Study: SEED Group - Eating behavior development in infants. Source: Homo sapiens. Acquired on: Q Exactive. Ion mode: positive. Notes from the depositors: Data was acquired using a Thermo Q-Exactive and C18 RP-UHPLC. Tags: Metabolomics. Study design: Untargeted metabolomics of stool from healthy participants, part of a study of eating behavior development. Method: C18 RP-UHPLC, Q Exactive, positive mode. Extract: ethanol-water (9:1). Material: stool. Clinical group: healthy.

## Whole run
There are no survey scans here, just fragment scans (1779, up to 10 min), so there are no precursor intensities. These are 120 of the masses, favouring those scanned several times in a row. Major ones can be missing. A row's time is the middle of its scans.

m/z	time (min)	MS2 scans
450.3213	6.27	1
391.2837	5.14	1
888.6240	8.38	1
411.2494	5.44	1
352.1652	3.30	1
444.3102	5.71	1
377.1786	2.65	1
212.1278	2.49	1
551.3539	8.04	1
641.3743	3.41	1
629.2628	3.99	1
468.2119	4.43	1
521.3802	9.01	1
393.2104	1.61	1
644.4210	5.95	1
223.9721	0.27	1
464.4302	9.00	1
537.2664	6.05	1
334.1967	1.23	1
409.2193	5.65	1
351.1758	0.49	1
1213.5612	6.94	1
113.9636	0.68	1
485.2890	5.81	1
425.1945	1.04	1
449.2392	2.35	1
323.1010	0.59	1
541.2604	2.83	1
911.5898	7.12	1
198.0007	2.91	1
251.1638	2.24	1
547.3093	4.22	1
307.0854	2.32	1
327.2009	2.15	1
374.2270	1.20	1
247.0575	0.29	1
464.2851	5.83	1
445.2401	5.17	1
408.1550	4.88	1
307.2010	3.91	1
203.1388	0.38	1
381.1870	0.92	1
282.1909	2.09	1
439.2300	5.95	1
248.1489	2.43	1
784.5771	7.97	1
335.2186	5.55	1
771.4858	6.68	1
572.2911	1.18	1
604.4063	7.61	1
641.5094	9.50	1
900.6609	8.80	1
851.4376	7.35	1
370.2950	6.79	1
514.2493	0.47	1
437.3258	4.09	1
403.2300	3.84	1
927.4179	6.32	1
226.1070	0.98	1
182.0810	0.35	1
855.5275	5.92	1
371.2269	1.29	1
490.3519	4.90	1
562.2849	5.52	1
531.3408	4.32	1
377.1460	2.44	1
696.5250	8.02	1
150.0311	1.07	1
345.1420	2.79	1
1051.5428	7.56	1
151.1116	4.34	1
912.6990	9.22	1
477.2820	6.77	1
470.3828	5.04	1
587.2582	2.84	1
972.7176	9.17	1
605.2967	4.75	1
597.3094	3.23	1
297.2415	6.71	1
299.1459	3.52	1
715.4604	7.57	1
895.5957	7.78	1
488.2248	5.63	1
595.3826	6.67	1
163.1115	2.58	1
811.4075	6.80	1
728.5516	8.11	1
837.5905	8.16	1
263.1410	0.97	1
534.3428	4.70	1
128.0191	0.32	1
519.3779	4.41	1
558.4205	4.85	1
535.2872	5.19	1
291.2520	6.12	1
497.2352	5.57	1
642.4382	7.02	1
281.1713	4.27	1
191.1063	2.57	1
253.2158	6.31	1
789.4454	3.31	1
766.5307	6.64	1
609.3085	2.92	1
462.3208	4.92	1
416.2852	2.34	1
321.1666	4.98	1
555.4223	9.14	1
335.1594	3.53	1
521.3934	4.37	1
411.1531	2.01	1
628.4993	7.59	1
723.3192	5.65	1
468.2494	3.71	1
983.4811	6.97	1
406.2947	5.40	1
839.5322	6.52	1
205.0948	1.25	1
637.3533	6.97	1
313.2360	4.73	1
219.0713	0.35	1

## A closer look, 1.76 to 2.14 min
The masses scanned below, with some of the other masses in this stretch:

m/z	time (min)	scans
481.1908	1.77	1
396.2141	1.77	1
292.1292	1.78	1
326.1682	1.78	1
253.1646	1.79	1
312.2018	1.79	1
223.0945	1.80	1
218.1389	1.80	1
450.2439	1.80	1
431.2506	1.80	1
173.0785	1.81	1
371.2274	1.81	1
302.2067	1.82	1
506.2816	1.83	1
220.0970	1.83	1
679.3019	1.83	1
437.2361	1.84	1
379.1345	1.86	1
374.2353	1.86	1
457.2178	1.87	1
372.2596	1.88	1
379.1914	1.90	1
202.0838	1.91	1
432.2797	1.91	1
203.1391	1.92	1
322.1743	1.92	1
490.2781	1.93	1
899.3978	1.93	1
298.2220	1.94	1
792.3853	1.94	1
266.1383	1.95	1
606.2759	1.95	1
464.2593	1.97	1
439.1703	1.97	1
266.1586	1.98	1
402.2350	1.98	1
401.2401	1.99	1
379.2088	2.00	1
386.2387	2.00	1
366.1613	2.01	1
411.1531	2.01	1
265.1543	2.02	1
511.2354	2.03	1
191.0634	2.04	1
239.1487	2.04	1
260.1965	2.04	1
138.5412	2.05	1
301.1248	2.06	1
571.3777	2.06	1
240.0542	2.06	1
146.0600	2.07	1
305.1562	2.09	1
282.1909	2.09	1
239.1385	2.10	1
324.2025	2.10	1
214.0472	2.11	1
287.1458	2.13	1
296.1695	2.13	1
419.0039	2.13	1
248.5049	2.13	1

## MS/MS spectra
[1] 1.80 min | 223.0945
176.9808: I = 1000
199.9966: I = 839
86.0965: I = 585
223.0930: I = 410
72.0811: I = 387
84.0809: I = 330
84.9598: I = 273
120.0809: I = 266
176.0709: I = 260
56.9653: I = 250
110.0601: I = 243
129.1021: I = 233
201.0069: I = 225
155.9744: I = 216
By mass alone: 120.0809 C8H10N+, 86.0965 C5H12N+, 84.0809 C5H10N+, 72.0811 C4H10N+. Possible markers: 120.0809 (phenylalanine immonium), 86.0965 (leucine or isoleucine immonium), 84.0809 (lysine or pipecolate immonium).

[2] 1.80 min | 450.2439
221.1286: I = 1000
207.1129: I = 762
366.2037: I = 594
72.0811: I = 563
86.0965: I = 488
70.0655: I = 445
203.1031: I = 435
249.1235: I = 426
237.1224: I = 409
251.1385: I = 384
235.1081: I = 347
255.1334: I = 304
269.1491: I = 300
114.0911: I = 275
By mass alone: 86.0965 C5H12N+, 72.0811 C4H10N+, 70.0655 C4H8N+. Possible markers: 86.0965 (leucine or isoleucine immonium), 70.0655 (proline immonium).

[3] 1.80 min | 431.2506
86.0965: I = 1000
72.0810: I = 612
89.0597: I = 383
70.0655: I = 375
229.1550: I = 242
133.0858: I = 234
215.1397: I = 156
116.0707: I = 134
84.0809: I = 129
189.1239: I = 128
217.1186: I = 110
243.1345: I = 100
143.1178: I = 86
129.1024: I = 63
Ion C19H35N4O7+, likely [M+H]+ of C19H34N4O7; structure open.
Peak assignments:
  70.0655 C4H8N+
  72.0810 C4H10N+
  84.0809 C5H10N+
  86.0965 C5H12N+
  89.0597 C4H9O2+
  116.0707 C5H10NO2+
  129.1024 C6H13N2O+
  143.1178 C7H15N2O+
  189.1239 C8H17N2O3+
  215.1397 C10H19N2O3+
  217.1186 C9H17N2O4+
  229.1550 C11H21N2O3+
  243.1345 C11H19N2O4+

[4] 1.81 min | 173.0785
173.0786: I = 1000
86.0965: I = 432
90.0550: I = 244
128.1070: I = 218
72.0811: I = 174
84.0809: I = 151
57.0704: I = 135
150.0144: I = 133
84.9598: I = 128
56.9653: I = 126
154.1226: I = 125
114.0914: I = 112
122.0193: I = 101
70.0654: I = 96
By mass alone: 70.0654 C4H8N+, 57.0704 C4H9+. Possible markers: 70.0654 (proline immonium).

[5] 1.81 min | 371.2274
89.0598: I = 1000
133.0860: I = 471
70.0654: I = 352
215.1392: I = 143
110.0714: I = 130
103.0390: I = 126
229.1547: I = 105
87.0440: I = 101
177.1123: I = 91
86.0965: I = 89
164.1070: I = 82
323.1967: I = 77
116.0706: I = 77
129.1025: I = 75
Candidate ion formulas, none certain: C17H31N4O5+ 0.17. By mass alone: 164.1070 C10H14NO+, 129.1025 C6H13N2O+, 116.0706 C5H10NO2+, 103.0390 C4H7O3+, 89.0598 C4H9O2+, 87.0440 C4H7O2+, 86.0965 C5H12N+, 70.0654 C4H8N+. Possible markers: 89.0598 (polyethylene glycol unit), 70.0654 (proline immonium).

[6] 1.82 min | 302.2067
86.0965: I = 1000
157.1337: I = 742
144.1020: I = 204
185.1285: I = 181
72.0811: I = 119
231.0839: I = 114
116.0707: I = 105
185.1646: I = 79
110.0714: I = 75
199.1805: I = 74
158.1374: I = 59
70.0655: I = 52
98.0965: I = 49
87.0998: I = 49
[M+H]+ of C14H27N3O4; a weak lead is Ala-Ile-Val, CCC(C)C(NC(=O)C(C)N)C(=O)NC(C(=O)O)C(C)C or something close to it.
Peak assignments:
  70.0655 C4H8N+
  72.0811 C4H10N+
  86.0965 C5H12N+
  98.0965 C6H12N+
  110.0714 C5H8N3+
  116.0707 C5H10NO2+
  144.1020 C7H14NO2+
  157.1337 C8H17N2O+
  185.1285 C9H17N2O2+
  185.1646 C10H21N2O+
  199.1805 C11H23N2O+

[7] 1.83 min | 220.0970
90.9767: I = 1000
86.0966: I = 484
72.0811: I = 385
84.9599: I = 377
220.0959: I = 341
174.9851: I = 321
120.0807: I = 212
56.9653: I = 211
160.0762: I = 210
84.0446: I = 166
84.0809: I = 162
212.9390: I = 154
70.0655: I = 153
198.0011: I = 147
Tentative composition C12H14NO3+.

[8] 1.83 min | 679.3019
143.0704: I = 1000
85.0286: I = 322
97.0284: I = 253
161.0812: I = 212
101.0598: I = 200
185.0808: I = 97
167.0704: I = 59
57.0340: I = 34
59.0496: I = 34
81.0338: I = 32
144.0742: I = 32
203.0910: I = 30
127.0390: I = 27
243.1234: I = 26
Candidate ion formulas, none certain: C27H51O19+ 0.50. By mass alone: 143.0704 C7H11O3+, 101.0598 C5H9O2+, 85.0286 C4H5O2+.

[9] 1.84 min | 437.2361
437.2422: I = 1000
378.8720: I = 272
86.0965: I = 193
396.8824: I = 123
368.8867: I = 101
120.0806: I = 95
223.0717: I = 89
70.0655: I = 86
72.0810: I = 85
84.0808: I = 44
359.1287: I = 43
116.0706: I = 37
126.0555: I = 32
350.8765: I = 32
By mass alone: 126.0555 C6H8NO2+, 120.0806 C8H10N+, 116.0706 C5H10NO2+, 86.0965 C5H12N+, 84.0808 C5H10N+, 72.0810 C4H10N+, 70.0655 C4H8N+. Possible markers: 120.0806 (phenylalanine immonium), 86.0965 (leucine or isoleucine immonium), 84.0808 (lysine or pipecolate immonium).

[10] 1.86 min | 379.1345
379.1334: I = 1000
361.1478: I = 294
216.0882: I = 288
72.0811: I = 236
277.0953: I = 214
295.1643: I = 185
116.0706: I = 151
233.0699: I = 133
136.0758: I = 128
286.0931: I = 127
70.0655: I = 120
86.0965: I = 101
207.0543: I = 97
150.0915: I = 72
Ion C15H19N6O6+, likely [M+H]+ of C15H18N6O6; structure open. This scan alone may not settle the call.
Possible structures for C15H18N6O6 [M+H]+ (probability):
  COC(=O)NC(C(=O)O)C(O)Cc1c(C)nc2n(C)c3nc[nH]c3c(=O)n12 (in silico), p=18%
  other, p=82%
Peak assignments:
  70.0655 C4H8N+
  72.0811 C4H10N+
  86.0965 C5H12N+
  116.0706 C5H10NO2+
  136.0758 C8H10NO+
  150.0915 C9H12NO+
  207.0543 C13H7N2O+
  216.0882 C10H10N5O+
  233.0699 C13H7N5+•
  286.0931 C13H12N5O3+ (C2H7NO3 lost)
  379.1334 C15H19N6O6+ (precursor)

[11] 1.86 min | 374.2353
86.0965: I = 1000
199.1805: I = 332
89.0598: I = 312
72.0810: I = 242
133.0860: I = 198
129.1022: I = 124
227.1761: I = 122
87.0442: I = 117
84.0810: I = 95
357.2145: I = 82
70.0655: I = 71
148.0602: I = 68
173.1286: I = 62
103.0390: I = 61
Tentative composition C15H36NO9+. This scan alone may not settle the call.
Peak assignments:
  87.0442 C4H7O2+
  89.0598 C4H9O2+
  103.0390 C4H7O3+

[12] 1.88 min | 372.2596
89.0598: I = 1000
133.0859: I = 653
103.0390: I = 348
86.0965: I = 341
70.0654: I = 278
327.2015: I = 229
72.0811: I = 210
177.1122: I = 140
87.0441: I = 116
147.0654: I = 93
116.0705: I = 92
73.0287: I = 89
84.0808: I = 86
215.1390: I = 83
Tentative composition C16H38NO8+.
Peak assignments:
  73.0287 C3H5O2+
  87.0441 C4H7O2+
  89.0598 C4H9O2+
  103.0390 C4H7O3+
  147.0654 C6H11O4+
  177.1122 C8H17O4+
  327.2015 C14H31O8+ (C2H7N lost)

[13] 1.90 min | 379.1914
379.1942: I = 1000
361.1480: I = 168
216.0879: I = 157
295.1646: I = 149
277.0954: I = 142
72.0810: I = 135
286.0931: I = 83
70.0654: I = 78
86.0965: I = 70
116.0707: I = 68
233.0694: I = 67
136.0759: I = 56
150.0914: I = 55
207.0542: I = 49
By mass alone: 150.0914 C9H12NO+, 136.0759 C8H10NO+, 116.0707 C5H10NO2+, 86.0965 C5H12N+, 72.0810 C4H10N+, 70.0654 C4H8N+. Possible markers: 136.0759 (tyrosine immonium), 86.0965 (leucine or isoleucine immonium), 70.0654 (proline immonium).

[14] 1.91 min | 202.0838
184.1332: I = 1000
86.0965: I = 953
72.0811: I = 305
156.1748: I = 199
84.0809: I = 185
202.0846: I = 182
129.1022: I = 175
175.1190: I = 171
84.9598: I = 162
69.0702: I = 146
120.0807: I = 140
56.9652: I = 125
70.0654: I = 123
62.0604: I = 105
Ion formula C10H13NNaO2+; adduct and structure open. This ion alone may not settle the call.

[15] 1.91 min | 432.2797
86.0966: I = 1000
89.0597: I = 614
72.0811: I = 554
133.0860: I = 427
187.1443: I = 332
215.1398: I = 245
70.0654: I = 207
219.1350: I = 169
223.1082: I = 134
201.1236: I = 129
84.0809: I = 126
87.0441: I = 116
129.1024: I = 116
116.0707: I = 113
Tentative composition C18H42NO10+. This scan alone may not settle the call.
Peak assignments:
  87.0441 C4H7O2+
  89.0597 C4H9O2+

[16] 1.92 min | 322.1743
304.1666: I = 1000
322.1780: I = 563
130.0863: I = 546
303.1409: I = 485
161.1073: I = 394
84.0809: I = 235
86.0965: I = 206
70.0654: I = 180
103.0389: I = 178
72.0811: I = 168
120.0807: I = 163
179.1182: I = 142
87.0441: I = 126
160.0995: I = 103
By mass alone: 161.1073 C10H13N2+, 130.0863 C6H12NO2+, 120.0807 C8H10N+, 103.0389 C4H7O3+, 87.0441 C4H7O2+, 86.0965 C5H12N+, 84.0809 C5H10N+, 72.0811 C4H10N+, 70.0654 C4H8N+. Possible markers: 120.0807 (phenylalanine immonium), 86.0965 (leucine or isoleucine immonium), 84.0809 (lysine or pipecolate immonium).

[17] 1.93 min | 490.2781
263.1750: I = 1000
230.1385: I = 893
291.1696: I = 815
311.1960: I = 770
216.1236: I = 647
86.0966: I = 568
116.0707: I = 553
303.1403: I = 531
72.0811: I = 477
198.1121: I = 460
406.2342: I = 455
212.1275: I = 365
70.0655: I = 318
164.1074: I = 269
Ion C22H40N3O9+, likely [M+H]+ of C22H39N3O9; structure open. Likely class: Carboxylic acids and derivatives.
Peak assignments:
  70.0655 C4H8N+
  72.0811 C4H10N+
  86.0966 C5H12N+
  116.0707 C5H10NO2+
  164.1074 C10H14NO+
  198.1121 C10H16NO3+
  212.1275 C11H18NO3+
  216.1236 C10H18NO4+
  230.1385 C11H20NO4+
  263.1750 C15H23N2O2+
  303.1403 C9H23N2O9+
  311.1960 C16H27N2O4+
  406.2342 C21H32N3O5+

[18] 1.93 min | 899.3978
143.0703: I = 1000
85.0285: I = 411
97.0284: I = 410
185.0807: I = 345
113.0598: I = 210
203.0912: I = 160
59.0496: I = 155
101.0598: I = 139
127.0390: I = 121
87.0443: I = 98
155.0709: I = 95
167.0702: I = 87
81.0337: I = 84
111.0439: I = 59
By mass alone: 155.0709 C8H11O3+, 143.0703 C7H11O3+, 127.0390 C6H7O3+, 113.0598 C6H9O2+, 101.0598 C5H9O2+, 87.0443 C4H7O2+, 85.0285 C4H5O2+, 81.0337 C5H5O+, 59.0496 C3H7O+.

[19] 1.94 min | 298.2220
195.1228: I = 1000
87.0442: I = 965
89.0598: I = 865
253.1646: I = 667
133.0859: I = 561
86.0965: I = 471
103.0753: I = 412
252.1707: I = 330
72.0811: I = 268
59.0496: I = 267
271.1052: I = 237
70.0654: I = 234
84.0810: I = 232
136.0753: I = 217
Precursor loses C2H7N to 253.1646. By mass alone: 89.0598 C4H9O2+, 87.0442 C4H7O2+, 86.0965 C5H12N+, 84.0810 C5H10N+, 72.0811 C4H10N+, 70.0654 C4H8N+, 59.0496 C3H7O+. Possible markers: 89.0598 (polyethylene glycol unit), 86.0965 (leucine or isoleucine immonium), 84.0810 (lysine or pipecolate immonium).

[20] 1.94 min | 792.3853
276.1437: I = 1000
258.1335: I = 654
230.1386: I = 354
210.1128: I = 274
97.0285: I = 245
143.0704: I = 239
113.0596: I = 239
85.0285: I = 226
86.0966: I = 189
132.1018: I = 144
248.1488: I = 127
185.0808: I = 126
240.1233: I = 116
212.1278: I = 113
By mass alone: 143.0704 C7H11O3+, 97.0285 C5H5O2+, 86.0966 C5H12N+, 85.0285 C4H5O2+. Possible markers: 86.0966 (leucine or isoleucine immonium).

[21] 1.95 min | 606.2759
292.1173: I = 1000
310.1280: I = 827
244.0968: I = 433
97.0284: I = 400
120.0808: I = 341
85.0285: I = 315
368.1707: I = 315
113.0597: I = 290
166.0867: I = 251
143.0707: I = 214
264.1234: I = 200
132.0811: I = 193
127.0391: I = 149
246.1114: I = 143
Candidate ion formulas, none certain: C27H44NO14+ 0.56. If C27H44NO14+: fragments: 368.1707 C18H26NO7+, 310.1280 C15H20NO6+, 292.1173 C15H18NO5+, 264.1234 C14H18NO4+, 246.1114 C14H16NO3+, 244.0968 C14H14NO3+, 166.0867 C9H12NO2+, 143.0707 C7H11O3+, 127.0391 C6H7O3+, 113.0597 C6H9O2+, 97.0284 C5H5O2+, 85.0285 C4H5O2+.

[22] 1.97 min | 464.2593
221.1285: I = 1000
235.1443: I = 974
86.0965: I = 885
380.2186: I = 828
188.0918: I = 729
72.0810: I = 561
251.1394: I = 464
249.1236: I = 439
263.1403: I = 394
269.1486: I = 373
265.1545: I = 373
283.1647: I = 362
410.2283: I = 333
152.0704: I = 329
Precursor loses 3 H2O to 410.2283. By mass alone: 86.0965 C5H12N+, 72.0810 C4H10N+. Possible markers: 86.0965 (leucine or isoleucine immonium).

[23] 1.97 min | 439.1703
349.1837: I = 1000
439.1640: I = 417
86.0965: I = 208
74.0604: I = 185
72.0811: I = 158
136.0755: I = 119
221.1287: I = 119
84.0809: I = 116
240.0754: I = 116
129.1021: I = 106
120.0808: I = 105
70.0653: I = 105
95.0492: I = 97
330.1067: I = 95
Candidate ion formulas, none certain: C21H31N2O4S2+ 0.13. By mass alone: 120.0808 C8H10N+, 86.0965 C5H12N+, 84.0809 C5H10N+, 74.0604 C3H8NO+, 72.0811 C4H10N+, 70.0653 C4H8N+. Possible markers: 86.0965 (leucine or isoleucine immonium).

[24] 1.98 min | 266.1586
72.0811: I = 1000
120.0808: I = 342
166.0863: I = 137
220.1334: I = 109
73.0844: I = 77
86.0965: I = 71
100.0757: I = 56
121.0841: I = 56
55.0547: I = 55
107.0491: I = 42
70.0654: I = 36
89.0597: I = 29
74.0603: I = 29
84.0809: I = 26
Candidate ion formulas, none certain: C11H24NO6+ 0.17. By mass alone: 120.0808 C8H10N+, 86.0965 C5H12N+, 72.0811 C4H10N+, 55.0547 C4H7+. Possible markers: 120.0808 (phenylalanine immonium).

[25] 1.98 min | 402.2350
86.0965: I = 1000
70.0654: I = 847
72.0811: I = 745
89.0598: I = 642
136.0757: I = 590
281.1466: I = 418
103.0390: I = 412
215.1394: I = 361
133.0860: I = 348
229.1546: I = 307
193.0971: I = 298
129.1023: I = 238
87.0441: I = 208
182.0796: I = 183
Tentative composition C16H36NO10+. This scan alone may not settle the call.
Peak assignments:
  87.0441 C4H7O2+
  89.0598 C4H9O2+
  103.0390 C4H7O3+

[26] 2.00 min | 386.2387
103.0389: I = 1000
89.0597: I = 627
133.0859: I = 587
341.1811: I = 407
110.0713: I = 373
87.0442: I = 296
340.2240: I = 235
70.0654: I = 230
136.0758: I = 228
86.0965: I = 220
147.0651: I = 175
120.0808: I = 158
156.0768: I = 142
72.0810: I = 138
Precursor loses C2H7N to 341.1811. By mass alone: 136.0758 C8H10NO+, 120.0808 C8H10N+, 103.0389 C4H7O3+, 89.0597 C4H9O2+, 87.0442 C4H7O2+, 86.0965 C5H12N+, 72.0810 C4H10N+, 70.0654 C4H8N+. Possible markers: 136.0758 (tyrosine immonium), 120.0808 (phenylalanine immonium), 89.0597 (polyethylene glycol unit).

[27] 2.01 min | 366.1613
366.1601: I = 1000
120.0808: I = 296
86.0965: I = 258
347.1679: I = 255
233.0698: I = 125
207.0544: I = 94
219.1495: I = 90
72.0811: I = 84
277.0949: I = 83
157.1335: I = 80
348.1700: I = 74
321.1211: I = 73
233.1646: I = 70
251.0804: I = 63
By mass alone: 120.0808 C8H10N+, 86.0965 C5H12N+, 72.0811 C4H10N+. Possible markers: 120.0808 (phenylalanine immonium), 86.0965 (leucine or isoleucine immonium).

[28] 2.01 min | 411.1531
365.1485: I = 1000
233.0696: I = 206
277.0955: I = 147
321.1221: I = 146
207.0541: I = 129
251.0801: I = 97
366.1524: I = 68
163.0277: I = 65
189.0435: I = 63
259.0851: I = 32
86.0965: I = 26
Candidate ion formulas, none certain: C14H27N4O8S+ 0.14. Precursor loses CH2O2 to 365.1485.

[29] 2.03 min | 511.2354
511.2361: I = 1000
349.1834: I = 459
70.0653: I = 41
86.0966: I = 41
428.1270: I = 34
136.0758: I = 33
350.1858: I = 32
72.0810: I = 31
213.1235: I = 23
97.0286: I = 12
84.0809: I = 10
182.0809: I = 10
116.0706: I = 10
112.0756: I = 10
Ion C20H40NaO13+, likely [M+Na]+ of C20H40O13; structure open. Likely class: Organooxygen compounds. This ion alone may not settle the call.
Peak assignments:
  349.1834 C14H30NaO8+
  511.2361 C20H40NaO13+ (precursor)

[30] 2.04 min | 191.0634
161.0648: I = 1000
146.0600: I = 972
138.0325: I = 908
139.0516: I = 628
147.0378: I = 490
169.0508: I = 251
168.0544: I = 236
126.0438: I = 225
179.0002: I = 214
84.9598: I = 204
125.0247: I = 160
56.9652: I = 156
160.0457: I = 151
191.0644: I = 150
No annotation.

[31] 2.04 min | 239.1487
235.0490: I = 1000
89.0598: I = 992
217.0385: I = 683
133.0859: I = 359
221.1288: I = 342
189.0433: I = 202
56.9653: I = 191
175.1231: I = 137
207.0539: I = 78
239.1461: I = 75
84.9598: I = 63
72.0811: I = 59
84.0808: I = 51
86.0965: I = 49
Tentative composition C10H23O6+. Some main peaks are unassigned, so the spectrum may be mixed.

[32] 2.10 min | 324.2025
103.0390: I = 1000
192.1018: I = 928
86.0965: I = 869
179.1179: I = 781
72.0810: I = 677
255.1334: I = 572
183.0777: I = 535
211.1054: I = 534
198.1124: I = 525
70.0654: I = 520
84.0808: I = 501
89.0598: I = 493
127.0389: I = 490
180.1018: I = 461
By mass alone: 103.0390 C4H7O3+, 89.0598 C4H9O2+, 86.0965 C5H12N+, 84.0808 C5H10N+, 72.0810 C4H10N+, 70.0654 C4H8N+. Possible markers: 89.0598 (polyethylene glycol unit), 86.0965 (leucine or isoleucine immonium), 84.0808 (lysine or pipecolate immonium).

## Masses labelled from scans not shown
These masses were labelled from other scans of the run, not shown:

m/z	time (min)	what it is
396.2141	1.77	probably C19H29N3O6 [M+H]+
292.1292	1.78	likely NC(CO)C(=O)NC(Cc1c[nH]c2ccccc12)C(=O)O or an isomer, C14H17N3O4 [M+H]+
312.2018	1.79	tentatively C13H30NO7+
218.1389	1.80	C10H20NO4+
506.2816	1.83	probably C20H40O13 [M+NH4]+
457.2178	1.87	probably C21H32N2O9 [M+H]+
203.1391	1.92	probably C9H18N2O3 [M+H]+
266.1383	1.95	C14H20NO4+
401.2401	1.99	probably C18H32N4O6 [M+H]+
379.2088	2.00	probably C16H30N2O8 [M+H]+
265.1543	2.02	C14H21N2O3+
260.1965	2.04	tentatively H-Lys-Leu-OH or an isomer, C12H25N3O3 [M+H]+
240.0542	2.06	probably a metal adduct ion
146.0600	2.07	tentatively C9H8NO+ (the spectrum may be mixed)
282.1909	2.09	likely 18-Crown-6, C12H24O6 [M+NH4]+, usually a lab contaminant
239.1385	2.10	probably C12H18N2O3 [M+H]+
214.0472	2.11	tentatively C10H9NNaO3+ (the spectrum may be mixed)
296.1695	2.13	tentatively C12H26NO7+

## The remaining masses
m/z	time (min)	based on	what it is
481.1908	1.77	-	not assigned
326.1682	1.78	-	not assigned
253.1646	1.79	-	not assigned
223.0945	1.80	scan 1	not assigned
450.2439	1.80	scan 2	not assigned
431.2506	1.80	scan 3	probably C19H34N4O7 [M+H]+
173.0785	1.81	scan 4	not assigned
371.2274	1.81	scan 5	not assigned
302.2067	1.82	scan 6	tentatively Ala-Ile-Val or an isomer, C14H27N3O4 [M+H]+
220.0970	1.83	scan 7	tentatively C12H14NO3+
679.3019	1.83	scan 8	not assigned
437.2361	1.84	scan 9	not assigned
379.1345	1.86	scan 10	probably C15H18N6O6 [M+H]+
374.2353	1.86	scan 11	tentatively C15H36NO9+
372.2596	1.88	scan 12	tentatively C16H38NO8+
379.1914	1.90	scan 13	not assigned
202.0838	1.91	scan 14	probably C10H13NNaO2+
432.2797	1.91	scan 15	tentatively C18H42NO10+
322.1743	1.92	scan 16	not assigned
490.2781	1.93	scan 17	probably C22H39N3O9 [M+H]+
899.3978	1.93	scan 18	not assigned
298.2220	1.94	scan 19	not assigned
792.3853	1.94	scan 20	not assigned
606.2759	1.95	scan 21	not assigned
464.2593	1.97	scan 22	not assigned
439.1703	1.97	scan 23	not assigned
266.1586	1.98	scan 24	not assigned
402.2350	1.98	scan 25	tentatively C16H36NO10+
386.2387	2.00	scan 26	not assigned
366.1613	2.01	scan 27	not assigned
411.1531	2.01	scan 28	not assigned
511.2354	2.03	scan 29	probably C20H40O13 [M+Na]+
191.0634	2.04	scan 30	not assigned
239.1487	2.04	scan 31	tentatively C10H23O6+ (the spectrum may be mixed)
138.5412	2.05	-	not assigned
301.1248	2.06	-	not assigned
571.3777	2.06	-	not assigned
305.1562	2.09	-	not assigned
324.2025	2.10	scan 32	not assigned
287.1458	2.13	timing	probably [M+Na]+ of the molecule that gives 282.1909 (likely 18-Crown-6), usually a lab contaminant
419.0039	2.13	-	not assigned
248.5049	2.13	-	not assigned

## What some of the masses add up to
- At 2.09 min, 2 masses probably come from one molecule, likely 18-Crown-6 (C12H24O6), usually a lab contaminant: 282.1909 [M+NH4]+ and 287.1458 [M+Na]+.